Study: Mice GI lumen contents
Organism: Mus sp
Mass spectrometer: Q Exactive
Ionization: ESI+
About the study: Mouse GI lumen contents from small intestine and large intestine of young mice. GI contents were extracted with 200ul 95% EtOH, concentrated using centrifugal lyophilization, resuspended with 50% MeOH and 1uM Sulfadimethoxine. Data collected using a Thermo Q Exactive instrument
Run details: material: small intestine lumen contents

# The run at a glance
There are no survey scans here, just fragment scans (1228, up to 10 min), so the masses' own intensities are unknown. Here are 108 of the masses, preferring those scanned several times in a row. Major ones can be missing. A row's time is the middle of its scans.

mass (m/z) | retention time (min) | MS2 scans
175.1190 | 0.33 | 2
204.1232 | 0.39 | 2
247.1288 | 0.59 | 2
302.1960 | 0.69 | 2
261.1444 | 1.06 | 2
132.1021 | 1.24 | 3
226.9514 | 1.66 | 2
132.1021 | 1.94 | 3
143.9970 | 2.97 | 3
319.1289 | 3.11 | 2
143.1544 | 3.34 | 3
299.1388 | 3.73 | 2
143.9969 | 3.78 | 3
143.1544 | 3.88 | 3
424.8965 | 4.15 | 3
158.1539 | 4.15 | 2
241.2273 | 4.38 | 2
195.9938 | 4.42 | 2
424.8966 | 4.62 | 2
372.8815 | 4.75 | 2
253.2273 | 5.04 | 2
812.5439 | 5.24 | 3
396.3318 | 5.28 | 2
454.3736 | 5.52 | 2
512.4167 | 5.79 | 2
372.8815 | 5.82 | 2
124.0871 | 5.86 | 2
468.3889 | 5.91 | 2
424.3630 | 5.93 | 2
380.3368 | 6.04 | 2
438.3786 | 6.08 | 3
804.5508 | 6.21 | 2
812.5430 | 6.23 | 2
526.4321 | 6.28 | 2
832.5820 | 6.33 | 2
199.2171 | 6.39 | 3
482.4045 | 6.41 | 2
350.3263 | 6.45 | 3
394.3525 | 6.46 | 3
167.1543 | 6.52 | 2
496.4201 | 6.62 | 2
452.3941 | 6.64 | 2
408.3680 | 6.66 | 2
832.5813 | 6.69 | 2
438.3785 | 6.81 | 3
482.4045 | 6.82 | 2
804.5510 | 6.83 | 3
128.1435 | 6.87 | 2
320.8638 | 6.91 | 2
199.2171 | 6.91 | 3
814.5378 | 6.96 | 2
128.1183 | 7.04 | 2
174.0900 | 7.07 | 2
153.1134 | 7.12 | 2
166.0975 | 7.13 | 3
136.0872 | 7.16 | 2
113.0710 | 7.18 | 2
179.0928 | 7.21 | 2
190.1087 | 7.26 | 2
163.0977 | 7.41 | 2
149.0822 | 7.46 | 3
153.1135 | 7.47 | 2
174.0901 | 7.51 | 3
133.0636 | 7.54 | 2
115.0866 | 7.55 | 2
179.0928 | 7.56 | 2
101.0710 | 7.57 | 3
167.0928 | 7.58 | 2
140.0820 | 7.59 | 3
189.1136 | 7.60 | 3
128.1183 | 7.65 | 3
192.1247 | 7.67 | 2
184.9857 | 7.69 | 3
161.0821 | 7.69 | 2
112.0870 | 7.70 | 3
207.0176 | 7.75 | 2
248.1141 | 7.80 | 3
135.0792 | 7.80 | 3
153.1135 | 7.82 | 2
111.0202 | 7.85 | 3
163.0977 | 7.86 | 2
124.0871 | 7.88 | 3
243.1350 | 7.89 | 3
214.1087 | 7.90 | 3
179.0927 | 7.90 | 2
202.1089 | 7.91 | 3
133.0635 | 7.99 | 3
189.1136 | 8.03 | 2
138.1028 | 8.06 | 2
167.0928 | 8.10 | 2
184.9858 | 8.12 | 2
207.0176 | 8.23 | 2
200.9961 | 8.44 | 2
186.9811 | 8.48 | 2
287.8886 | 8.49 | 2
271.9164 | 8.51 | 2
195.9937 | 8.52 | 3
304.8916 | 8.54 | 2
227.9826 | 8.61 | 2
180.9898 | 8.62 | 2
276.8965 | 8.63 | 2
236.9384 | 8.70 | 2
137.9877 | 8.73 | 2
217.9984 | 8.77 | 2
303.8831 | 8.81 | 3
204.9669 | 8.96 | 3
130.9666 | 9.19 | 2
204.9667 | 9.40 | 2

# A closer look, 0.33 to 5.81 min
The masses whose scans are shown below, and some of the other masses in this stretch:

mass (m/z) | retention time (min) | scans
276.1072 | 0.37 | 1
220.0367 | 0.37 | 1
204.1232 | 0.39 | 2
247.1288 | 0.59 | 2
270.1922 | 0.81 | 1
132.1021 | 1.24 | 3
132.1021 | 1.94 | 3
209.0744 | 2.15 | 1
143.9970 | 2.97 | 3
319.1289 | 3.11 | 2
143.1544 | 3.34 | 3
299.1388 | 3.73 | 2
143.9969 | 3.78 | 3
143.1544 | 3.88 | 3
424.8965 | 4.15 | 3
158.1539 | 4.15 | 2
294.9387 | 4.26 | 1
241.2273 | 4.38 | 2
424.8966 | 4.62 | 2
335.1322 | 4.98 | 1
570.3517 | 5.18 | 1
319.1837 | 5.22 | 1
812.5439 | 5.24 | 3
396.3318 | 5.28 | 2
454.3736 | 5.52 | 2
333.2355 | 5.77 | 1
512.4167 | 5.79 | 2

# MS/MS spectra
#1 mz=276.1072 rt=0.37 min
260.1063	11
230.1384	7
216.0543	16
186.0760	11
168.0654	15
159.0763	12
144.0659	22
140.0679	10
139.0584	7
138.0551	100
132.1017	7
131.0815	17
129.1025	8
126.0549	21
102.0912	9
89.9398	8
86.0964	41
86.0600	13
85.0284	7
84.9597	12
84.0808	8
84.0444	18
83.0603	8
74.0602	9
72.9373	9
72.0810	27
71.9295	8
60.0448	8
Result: [M+H-H2O]+ of C11H19NO8; best candidate, uncertain: N-Acetylmuramic Acid, CC(=O)NC1C(O)OC(CO)C(O)C1OC(C)C(=O)O. Confidence 0.56.
Possible structures (probability): N-Acetylmuramic Acid, CC(=O)NC1C(O)OC(CO)C(O)C1OC(C)C(=O)O as [M+H-H2O]+ (63%); CC(O)=NC1C2OCC(O2)C(O)C1OC(C)C(=O)O as [M+H]+ (18%); none of these (19%)
Peak assignments: m/z 186.0760 C8H12NO4+ (C3H6O3 lost); m/z 168.0654 C8H10NO3+; m/z 144.0659 C6H10NO3+; m/z 138.0551 C7H8NO2+; m/z 132.1017 C6H14NO2+; m/z 126.0549 C6H8NO2+; m/z 102.0912 C5H12NO+; m/z 86.0964 C5H12N+; m/z 86.0600 C4H8NO+; m/z 85.0284 C4H5O2+; m/z 84.0808 C5H10N+; m/z 84.0444 C4H6NO+; m/z 74.0602 C3H8NO+; m/z 72.0810 C4H10N+; m/z 60.0448 C2H6NO+

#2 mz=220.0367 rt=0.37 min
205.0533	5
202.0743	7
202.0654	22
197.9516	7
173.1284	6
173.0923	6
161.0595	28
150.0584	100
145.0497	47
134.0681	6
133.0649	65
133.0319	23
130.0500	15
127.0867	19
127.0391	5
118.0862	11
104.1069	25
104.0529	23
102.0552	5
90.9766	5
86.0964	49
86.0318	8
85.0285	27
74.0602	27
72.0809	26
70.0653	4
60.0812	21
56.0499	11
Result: Tentative composition C9H11KNO3+. This spectrum alone may not be enough to confirm it. Some main peaks are unassigned, so the spectrum may be mixed.

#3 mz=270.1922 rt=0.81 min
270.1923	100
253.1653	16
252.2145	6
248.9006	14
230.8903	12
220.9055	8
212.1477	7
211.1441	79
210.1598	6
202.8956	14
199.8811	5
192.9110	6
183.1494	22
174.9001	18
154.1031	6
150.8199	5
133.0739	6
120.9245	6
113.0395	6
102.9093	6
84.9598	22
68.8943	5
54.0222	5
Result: Likely formula C12H23N5O2 ([M+H]+, ion C12H24N5O2+). Confidence 0.91. Likely class: Carboxylic acids and derivatives. A better scan would help confirm this.
Possible structures for C12H23N5O2 [M+H]+ (probability): cyclo(L-Leu-Arg), CC(C)CC1NC(=O)C(CCCNC(=N)N)NC1=O (33%); CCC(C)C1NC(=O)C(CCCNC(=N)N)NC1=O (in silico) (7%); none of these (60%)
Peak assignments: m/z 270.1923 C12H24N5O2+ precursor; m/z 253.1653 C12H21N4O2+ (NH3 lost); m/z 211.1441 C11H19N2O2+ (CH5N3 lost); m/z 210.1598 C11H20N3O+ (CH4N2O lost); m/z 183.1494 C10H19N2O+ (C2H5N3O lost); m/z 113.0395 C9H5+

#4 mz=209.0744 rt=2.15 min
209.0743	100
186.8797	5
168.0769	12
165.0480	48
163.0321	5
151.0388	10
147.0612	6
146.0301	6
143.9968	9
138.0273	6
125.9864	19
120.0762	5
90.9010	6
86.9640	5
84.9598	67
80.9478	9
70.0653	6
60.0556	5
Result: By mass alone: 70.0653 C4H8N+.

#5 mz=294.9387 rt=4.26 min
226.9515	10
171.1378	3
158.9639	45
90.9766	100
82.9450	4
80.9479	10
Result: Likely salt cluster ion. Confidence 0.80.

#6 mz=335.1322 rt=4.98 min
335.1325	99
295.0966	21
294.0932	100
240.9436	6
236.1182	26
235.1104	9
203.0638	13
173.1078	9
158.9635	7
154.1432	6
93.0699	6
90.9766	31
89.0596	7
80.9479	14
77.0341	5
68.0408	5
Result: By mass alone: 93.0699 C7H9+, 89.0596 C4H9O2+.

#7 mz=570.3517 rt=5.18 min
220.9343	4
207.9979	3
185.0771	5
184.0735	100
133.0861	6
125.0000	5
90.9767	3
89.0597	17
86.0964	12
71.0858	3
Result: By mass alone: 133.0861 C6H13O3+, 89.0597 C4H9O2+, 86.0964 C5H12N+. Ranked ion formulas (unconfirmed): C30H49N3NaO6+, score 0.15.

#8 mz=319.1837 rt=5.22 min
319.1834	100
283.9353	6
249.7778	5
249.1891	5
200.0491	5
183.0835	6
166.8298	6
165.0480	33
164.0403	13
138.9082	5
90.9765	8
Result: Ranked ion formulas (unconfirmed): C18H27N2OS+, score 0.40.

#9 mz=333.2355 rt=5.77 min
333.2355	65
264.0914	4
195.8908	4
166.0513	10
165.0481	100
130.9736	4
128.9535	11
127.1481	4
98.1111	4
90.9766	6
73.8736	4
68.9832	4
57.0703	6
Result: Tentative composition C20H33N2S+. Confidence 0.62.
Possible structures (probability): 2-dodecylsulfanyl-6-methyl-1H-benzimidazole, CCCCCCCCCCCCSc1nc2ccc(C)cc2[nH]1 as [M+H]+ (19%); 2-dodecylsulfanyl-1-methylbenzimidazole, CCCCCCCCCCCCSc1nc2ccccc2n1C as [M+H]+ (12%); CCCCCCCCCCCC[n+]1c(N)sc2cc(C)ccc21 as [M]+ (in silico) (5%); none of these (64%)
Peak assignments: m/z 333.2355 C20H33N2S+ precursor; m/z 165.0481 C8H9N2S+; m/z 57.0703 C4H9+

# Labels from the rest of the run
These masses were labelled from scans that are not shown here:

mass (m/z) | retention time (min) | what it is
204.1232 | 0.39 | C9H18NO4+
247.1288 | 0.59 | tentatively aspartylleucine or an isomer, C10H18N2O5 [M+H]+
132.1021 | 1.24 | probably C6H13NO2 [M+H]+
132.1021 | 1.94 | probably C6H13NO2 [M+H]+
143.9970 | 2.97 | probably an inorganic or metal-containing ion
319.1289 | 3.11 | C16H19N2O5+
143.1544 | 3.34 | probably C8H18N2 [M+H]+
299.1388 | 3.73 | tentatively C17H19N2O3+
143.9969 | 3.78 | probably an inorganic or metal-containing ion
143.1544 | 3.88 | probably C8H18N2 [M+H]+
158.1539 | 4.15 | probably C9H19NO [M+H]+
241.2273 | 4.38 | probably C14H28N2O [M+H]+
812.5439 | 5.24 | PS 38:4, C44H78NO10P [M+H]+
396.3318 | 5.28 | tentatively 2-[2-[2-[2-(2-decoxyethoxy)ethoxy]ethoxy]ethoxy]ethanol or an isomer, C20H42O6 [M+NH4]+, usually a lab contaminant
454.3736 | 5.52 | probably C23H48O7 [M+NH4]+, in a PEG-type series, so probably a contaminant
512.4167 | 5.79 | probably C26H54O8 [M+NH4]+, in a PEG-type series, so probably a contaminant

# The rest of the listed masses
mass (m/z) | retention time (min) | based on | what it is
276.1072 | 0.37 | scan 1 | tentatively N-Acetylmuramic Acid, C11H19NO8 [M+H-H2O]+
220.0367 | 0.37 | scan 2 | tentatively C9H11KNO3+ (the spectrum may be mixed)
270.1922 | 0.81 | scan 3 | probably C12H23N5O2 [M+H]+
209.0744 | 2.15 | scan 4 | unknown
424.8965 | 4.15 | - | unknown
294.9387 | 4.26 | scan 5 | probably a salt cluster ion
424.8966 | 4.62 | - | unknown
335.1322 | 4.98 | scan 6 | unknown
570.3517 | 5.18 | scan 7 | unknown
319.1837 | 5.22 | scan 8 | unknown
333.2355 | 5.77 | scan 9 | tentatively C20H33N2S+